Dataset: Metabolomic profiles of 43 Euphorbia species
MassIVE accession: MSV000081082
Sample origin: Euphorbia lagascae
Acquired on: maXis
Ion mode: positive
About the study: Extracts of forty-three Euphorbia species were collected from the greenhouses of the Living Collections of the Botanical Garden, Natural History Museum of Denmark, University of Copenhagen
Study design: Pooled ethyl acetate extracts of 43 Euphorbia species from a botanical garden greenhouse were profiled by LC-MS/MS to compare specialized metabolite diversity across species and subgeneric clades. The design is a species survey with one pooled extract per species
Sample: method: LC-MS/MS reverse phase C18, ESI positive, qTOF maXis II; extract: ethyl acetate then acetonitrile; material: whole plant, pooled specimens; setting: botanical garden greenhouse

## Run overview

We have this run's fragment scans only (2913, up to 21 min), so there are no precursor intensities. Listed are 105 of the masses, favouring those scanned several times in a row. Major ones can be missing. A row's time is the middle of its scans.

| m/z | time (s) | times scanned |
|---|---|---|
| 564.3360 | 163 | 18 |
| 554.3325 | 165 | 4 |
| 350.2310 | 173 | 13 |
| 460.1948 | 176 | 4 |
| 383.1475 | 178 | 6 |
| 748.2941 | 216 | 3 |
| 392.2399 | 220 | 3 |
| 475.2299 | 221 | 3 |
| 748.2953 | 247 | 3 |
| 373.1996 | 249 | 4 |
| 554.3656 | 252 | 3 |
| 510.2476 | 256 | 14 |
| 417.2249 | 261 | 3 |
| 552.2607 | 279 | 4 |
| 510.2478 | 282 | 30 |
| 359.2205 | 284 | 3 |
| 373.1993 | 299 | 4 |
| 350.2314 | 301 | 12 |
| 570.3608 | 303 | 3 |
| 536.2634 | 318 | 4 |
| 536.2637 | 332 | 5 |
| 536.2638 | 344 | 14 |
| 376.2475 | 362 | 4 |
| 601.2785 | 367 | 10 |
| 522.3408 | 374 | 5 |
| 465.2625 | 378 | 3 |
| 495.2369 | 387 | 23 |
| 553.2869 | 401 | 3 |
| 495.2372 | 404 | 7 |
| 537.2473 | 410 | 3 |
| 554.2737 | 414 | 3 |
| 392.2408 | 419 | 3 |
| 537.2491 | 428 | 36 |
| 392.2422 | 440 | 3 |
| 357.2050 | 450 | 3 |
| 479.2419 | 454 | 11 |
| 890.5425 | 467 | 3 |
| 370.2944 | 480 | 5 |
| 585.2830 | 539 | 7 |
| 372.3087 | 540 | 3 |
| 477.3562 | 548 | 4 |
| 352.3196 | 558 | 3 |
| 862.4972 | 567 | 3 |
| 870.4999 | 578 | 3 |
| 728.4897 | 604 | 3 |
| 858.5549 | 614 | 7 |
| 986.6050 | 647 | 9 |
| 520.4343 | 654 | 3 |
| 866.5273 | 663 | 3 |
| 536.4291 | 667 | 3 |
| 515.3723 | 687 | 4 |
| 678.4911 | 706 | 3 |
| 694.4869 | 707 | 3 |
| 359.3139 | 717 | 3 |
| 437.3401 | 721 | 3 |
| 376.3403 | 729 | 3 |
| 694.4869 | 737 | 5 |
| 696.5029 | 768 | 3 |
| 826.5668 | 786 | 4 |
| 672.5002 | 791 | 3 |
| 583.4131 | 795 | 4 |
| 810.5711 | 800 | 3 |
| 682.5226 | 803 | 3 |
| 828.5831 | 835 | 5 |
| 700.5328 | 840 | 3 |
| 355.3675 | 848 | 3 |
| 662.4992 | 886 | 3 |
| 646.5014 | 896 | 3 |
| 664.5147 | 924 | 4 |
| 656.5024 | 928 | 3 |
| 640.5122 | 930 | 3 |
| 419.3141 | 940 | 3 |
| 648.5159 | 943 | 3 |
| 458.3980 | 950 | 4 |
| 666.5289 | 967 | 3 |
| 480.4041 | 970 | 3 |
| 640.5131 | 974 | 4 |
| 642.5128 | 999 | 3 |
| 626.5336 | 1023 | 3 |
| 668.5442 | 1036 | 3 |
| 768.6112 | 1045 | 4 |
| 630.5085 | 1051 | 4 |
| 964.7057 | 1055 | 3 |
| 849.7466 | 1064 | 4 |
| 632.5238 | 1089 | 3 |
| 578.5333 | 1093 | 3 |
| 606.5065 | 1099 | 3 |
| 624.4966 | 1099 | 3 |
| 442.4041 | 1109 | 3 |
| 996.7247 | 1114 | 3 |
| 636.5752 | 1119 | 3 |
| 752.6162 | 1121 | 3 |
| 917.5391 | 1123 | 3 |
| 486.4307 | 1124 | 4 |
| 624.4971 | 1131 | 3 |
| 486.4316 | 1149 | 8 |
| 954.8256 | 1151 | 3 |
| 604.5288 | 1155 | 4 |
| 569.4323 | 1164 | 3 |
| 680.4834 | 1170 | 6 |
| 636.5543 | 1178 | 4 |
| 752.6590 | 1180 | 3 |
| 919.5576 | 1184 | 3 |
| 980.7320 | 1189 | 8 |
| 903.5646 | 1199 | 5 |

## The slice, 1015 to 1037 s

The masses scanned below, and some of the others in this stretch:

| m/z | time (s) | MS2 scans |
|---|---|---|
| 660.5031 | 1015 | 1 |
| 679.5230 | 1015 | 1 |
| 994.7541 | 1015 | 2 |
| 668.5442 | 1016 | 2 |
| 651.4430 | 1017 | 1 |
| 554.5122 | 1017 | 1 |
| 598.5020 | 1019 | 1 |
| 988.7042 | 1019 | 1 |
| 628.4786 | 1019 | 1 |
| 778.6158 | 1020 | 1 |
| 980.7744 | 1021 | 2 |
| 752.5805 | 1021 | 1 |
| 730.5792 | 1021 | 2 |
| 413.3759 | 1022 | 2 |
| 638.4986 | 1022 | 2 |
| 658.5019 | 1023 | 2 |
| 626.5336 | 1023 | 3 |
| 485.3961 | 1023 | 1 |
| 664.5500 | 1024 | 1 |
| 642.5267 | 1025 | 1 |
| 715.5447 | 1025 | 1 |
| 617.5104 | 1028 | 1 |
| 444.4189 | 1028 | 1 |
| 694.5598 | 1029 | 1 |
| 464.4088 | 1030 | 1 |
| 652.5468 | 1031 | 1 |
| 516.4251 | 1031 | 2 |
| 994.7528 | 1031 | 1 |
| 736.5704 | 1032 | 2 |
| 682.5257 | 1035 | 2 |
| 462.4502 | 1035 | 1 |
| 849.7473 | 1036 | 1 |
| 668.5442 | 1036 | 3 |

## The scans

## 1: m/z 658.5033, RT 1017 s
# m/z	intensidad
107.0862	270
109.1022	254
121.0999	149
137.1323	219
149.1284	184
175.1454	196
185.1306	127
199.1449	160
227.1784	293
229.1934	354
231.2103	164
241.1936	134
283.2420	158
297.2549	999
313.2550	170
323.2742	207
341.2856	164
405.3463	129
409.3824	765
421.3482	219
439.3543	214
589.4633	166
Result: C40H68NO6+; most likely C40H64O6 as [M+NH4]+. No structure assigned. This scan alone may not settle the call.
Peak formulas, by exact mass: 589.4633 C36H63NO5+•; 439.3543 C30H47O2+; 421.3482 C23H49O6+; 405.3463 C30H45+; 297.2549 C22H33+; 241.1936 C18H25+; 231.2103 C17H27+; 229.1934 C17H25+; 227.1784 C17H23+; 185.1306 C14H17+; 137.1323 C10H17+

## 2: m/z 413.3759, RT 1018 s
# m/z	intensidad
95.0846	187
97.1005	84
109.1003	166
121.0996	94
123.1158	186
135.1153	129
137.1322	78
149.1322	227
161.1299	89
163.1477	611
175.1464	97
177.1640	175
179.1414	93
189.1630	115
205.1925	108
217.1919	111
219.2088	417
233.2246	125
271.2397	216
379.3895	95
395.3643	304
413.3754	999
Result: The ion is C29H49O+.
Peak formulas, by exact mass: 413.3754 precursor; 395.3643 C29H47+; 271.2397 C20H31+; 233.2246 C17H29+; 219.2088 C16H27+; 205.1925 C15H25+; 189.1630 C14H21+; 179.1414 C12H19O+; 175.1464 C13H19+; 163.1477 C12H19+; 137.1322 C10H17+; 123.1158 C9H15+; 109.1003 C8H13+; 97.1005 C7H13+; 95.0846 C7H11+

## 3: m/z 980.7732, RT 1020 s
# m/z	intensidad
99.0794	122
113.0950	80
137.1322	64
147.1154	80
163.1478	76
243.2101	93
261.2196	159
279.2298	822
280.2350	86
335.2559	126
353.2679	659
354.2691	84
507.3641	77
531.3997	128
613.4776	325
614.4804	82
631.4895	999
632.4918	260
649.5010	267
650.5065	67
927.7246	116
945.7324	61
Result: By mass alone: 137.1322 C10H17+. Formula: undetermined. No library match.

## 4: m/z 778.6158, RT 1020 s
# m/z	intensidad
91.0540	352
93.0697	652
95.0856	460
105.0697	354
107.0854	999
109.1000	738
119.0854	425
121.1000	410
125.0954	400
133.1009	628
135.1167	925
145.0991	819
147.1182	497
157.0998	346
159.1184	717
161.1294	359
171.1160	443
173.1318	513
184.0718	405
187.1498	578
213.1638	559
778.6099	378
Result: By mass alone: 173.1318 C13H17+, 171.1160 C13H15+, 157.0998 C12H13+, 145.0991 C11H13+, 125.0954 C8H13O+, 119.0854 C9H11+, 109.1000 C8H13+, 107.0854 C8H11+, 105.0697 C8H9+, 95.0856 C7H11+, 93.0697 C7H9+, 91.0540 C7H7+. Formula: undetermined. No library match.

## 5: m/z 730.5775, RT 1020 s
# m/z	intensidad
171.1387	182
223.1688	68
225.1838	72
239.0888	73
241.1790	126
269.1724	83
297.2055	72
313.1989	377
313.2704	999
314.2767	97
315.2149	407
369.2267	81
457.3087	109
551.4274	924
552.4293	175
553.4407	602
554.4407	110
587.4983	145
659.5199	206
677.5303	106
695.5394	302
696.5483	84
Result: C41H80NO9+; most likely C41H76O9 as [M+NH4]+. No structure assigned.
Peak formulas, by exact mass: 695.5394 C41H75O8+; 677.5303 C41H73O7+; 659.5199 C41H71O6+; 587.4983 C38H67O4+; 553.4407 C33H61O6+; 315.2149 C17H31O5+; 313.2704 C19H37O3+; 313.1989 C17H29O5+; 269.1724 C15H25O4+; 241.1790 C14H25O3+; 239.0888 C12H15O5+; 225.1838 C14H25O2+; 223.1688 C14H23O2+

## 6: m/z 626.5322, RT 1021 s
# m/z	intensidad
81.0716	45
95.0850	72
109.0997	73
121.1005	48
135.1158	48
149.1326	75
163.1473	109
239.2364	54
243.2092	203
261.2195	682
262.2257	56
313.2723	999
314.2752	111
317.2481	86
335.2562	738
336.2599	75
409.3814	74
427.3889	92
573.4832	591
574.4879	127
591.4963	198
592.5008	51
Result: Tentative composition C37H72NO6+.
Peak formulas, by exact mass: 591.4963 C37H67O5+; 573.4832 C37H65O4+; 335.2562 C21H35O3+; 313.2723 C19H37O3+; 261.2195 C18H29O+; 243.2092 C18H27+; 239.2364 C16H31O+; 163.1473 C12H19+; 109.0997 C8H13+; 95.0850 C7H11+

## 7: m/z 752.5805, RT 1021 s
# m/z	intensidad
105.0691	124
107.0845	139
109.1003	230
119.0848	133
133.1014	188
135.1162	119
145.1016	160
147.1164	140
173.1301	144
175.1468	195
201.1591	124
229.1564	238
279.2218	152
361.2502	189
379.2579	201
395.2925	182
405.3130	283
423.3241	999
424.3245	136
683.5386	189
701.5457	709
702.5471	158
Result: Tentative composition C47H78NO6+.
Peak formulas, by exact mass: 423.3241 C29H43O2+; 405.3130 C29H41O+; 395.2925 C27H39O2+; 361.2502 C26H33O+; 229.1564 C16H21O+; 175.1468 C13H19+; 119.0848 C9H11+; 109.1003 C8H13+; 107.0845 C8H11+; 105.0691 C8H9+

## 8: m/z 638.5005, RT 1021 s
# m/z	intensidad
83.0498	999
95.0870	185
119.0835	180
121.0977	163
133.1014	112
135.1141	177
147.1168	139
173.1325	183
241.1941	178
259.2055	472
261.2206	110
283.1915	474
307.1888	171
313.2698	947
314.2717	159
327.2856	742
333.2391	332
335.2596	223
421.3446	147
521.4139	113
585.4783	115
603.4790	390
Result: Formula: undetermined. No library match.

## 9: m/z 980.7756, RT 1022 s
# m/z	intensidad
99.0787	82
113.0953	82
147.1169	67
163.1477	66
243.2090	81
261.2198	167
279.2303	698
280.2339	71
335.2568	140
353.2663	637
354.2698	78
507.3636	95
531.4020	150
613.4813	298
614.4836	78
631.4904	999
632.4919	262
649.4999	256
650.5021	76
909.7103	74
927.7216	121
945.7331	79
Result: By mass alone: 163.1477 C12H19+, 113.0953 C7H13O+. Formula: undetermined. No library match.

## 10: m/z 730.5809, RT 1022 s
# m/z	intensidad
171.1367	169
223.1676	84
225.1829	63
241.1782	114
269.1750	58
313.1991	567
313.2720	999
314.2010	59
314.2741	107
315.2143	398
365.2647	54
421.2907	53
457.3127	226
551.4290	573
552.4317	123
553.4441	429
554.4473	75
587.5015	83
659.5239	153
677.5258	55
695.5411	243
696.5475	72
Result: C41H80NO9+; most likely C41H76O9 as [M+NH4]+. No structure assigned.
Peak formulas, by exact mass: 695.5411 C41H75O8+; 587.5015 C38H67O4+; 553.4441 C33H61O6+; 457.3127 C25H45O7+; 365.2647 C22H37O4+; 315.2143 C17H31O5+; 313.2720 C19H37O3+; 313.1991 C17H29O5+; 241.1782 C14H25O3+; 225.1829 C14H25O2+; 223.1676 C14H23O2+; 171.1367 C10H19O2+

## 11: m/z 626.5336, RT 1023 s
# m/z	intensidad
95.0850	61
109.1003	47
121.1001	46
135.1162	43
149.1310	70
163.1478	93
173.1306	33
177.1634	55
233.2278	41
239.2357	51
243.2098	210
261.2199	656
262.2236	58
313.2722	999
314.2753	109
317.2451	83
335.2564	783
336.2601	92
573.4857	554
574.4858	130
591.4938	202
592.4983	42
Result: Tentative composition C37H72NO6+.
Peak formulas, by exact mass: 591.4938 C37H67O5+; 573.4857 C37H65O4+; 335.2564 C21H35O3+; 317.2451 C21H33O2+; 313.2722 C19H37O3+; 261.2199 C18H29O+; 243.2098 C18H27+; 239.2357 C16H31O+; 177.1634 C13H21+; 163.1478 C12H19+; 109.1003 C8H13+; 95.0850 C7H11+

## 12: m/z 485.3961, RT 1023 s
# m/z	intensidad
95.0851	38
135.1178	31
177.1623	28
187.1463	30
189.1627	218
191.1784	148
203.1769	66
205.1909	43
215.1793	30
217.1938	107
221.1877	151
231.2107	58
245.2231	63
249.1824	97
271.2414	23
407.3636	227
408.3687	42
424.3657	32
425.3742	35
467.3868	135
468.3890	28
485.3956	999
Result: C32H53O3+; most likely C32H52O3 as [M+H]+. No structure assigned.
Peak formulas, by exact mass: 485.3956 precursor; 467.3868 C32H51O2+; 425.3742 C30H49O+; 424.3657 C30H48O+•; 407.3636 C30H47+; 271.2414 C20H31+; 249.1824 C16H25O2+; 245.2231 C18H29+; 221.1877 C15H25O+; 217.1938 C16H25+; 203.1769 C15H23+; 191.1784 C14H23+; 189.1627 C14H21+; 187.1463 C14H19+; 177.1623 C13H21+; 95.0851 C7H11+

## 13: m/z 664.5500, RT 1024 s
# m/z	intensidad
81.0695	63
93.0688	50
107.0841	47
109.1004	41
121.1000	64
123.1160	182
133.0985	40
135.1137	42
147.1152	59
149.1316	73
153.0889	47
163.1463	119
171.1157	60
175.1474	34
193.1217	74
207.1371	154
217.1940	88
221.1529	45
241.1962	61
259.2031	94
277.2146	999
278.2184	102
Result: Formula candidates: C40H74NO6+, score 0.79. Top candidate: [M+NH4]+ of C40H70O6. Under C40H74NO6+: fragments: 277.2146 C18H29O2+, 259.2031 C18H27O+, 221.1529 C14H21O2+, 217.1940 C16H25+, 207.1371 C13H19O2+, 193.1217 C12H17O2+, 171.1157 C13H15+, 163.1463 C12H19+, 153.0889 C9H13O2+, 123.1160 C9H15+, 109.1004 C8H13+, 107.0841 C8H11+, 93.0688 C7H9+, 81.0695 C6H9+. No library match.

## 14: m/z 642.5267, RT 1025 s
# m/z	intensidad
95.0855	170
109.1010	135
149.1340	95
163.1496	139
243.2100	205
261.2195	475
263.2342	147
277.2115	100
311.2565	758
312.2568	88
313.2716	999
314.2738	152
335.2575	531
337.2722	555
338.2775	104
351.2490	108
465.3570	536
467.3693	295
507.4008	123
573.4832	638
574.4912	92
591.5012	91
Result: Tentative composition C37H72NO7+.
Peak formulas, by exact mass: 467.3693 C28H51O5+; 351.2490 C21H35O4+; 337.2722 C21H37O3+; 335.2575 C24H33N+•; 313.2716 C19H37O3+; 311.2565 C19H35O3+; 263.2342 C18H31O+; 261.2195 C18H29O+; 243.2100 C18H27+; 109.1010 C8H13+; 95.0855 C7H11+

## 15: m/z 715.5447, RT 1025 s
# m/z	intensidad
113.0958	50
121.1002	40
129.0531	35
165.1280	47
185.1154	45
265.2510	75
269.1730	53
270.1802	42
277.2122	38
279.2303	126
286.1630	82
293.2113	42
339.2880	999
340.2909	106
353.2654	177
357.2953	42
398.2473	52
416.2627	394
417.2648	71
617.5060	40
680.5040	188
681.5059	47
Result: Neutral losses: H2O + NH3 to 680.5040. By mass alone: 113.0958 C7H13O+. Formula: undetermined. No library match.

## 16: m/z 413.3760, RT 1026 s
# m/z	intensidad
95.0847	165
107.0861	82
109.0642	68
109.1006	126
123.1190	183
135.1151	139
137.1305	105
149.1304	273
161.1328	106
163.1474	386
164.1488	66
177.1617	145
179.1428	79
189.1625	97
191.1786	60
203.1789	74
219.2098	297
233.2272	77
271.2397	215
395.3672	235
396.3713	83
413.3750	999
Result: C29H49O+; most likely C29H48O as [M+H]+. No structure assigned.
Peak formulas, by exact mass: 413.3750 precursor; 271.2397 C20H31+; 219.2098 C16H27+; 203.1789 C15H23+; 191.1786 C14H23+; 189.1625 C14H21+; 177.1617 C13H21+; 163.1474 C12H19+; 137.1305 C10H17+; 109.1006 C8H13+; 109.0642 C7H9O+; 95.0847 C7H11+
Candidates for C29H48O [M+H]+, with the chance of each: 24-Methylenelophenol, C=C(CCC(C)C1CCC2C3=CCC4C(C)C(O)CCC4(C)C3CCC21C)C(C)C (0.06); 14alpha-methylfecosterol, C=C(CCC(C)C1CCC2(C)C3=C(CCC12C)C1(C)CCC(O)CC1CC3)C(C)C (0.04); none of these (0.90)

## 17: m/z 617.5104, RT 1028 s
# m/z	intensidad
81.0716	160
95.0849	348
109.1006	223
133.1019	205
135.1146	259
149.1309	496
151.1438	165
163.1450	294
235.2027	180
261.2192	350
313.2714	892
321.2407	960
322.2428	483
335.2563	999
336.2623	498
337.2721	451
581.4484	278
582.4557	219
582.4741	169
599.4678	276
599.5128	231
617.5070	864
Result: Tentative composition C39H69O5+.
Peak formulas, by exact mass: 617.5070 precursor; 337.2721 C21H37O3+; 335.2563 C21H35O3+; 321.2407 C20H33O3+; 313.2714 C19H37O3+; 261.2192 C18H29O+; 235.2027 C16H27O+; 109.1006 C8H13+; 95.0849 C7H11+

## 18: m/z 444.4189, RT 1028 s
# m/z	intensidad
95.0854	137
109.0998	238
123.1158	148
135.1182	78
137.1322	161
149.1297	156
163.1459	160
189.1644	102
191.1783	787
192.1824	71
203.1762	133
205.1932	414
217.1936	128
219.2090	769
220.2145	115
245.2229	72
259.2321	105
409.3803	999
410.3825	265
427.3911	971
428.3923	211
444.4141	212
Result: C30H54NO+; most likely C30H50O as [M+NH4]+. No structure assigned.
Peak formulas, by exact mass: 444.4141 precursor; 427.3911 C30H51O+; 409.3803 C30H49+; 219.2090 C16H27+; 217.1936 C16H25+; 205.1932 C15H25+; 191.1783 C14H23+; 163.1459 C12H19+; 137.1322 C10H17+; 123.1158 C9H15+; 109.0998 C8H13+; 95.0854 C7H11+
Candidates for C30H50O [M+NH4]+, with the chance of each: beta-amyrin, CC1(C)CCC2(C)CCC3(C)C(=CCC4C5(C)CCC(O)C(C)(C)C5CCC43C)C2C1 (0.11); CC(C)C1=C2CCC3(C)C(CCC4C5(C)CCC(O)C(C)(C)C5CCC43C)C2(C)CC1 (0.04); none of these (0.85)

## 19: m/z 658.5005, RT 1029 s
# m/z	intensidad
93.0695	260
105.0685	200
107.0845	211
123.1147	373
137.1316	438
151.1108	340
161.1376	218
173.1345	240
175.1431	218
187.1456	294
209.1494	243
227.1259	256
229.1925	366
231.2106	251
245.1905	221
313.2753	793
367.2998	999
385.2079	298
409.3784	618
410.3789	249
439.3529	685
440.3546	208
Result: Tentative composition C40H68NO6+.

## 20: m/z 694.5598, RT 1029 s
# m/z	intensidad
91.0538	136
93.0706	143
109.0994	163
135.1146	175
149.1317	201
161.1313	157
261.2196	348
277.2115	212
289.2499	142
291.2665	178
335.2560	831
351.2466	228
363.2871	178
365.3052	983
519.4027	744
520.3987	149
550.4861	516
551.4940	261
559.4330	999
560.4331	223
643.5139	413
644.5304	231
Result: By mass alone: 91.0538 C7H7+. Formula: undetermined. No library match.

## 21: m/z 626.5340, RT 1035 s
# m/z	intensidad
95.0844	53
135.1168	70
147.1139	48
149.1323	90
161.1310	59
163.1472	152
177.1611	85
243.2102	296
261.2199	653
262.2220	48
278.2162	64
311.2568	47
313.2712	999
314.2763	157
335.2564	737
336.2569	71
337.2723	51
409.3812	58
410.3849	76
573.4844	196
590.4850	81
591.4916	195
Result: Tentative composition C37H72NO6+.
Peak formulas, by exact mass: 591.4916 C37H67O5+; 573.4844 C37H65O4+; 337.2723 C21H37O3+; 335.2564 C21H35O3+; 313.2712 C19H37O3+; 311.2568 C19H35O3+; 261.2199 C18H29O+; 243.2102 C18H27+; 163.1472 C12H19+; 95.0844 C7H11+

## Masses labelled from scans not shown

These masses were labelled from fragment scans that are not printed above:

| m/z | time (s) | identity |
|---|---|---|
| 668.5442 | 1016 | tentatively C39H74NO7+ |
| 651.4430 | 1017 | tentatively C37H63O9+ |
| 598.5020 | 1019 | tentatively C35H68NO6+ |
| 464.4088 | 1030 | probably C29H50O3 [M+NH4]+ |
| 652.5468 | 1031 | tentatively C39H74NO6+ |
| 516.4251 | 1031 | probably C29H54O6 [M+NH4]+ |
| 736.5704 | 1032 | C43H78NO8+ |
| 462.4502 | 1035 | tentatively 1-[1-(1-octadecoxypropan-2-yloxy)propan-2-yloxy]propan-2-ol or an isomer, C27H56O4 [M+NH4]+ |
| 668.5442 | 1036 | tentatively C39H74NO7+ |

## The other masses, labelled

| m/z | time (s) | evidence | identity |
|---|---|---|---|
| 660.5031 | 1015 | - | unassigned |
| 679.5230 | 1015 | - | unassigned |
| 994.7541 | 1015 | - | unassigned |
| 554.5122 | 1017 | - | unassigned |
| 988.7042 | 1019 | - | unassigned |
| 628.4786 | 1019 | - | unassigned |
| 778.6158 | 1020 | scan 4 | unassigned |
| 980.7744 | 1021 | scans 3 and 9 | unassigned |
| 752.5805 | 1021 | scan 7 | tentatively C47H78NO6+ |
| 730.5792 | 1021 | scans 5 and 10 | probably C41H76O9 [M+NH4]+ |
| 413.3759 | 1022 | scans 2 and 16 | probably C29H48O [M+H]+ |
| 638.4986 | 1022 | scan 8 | unassigned |
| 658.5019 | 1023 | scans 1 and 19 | probably C40H64O6 [M+NH4]+ |
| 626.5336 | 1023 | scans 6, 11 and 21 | tentatively C37H72NO6+ |
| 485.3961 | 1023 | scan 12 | probably C32H52O3 [M+H]+ |
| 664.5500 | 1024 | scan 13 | unassigned |
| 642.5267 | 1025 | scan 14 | tentatively C37H72NO7+ |
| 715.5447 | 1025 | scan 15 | unassigned |
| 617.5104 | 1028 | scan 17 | tentatively C39H69O5+ |
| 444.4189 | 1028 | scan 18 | probably C30H50O [M+NH4]+ |
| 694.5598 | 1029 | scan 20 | unassigned |
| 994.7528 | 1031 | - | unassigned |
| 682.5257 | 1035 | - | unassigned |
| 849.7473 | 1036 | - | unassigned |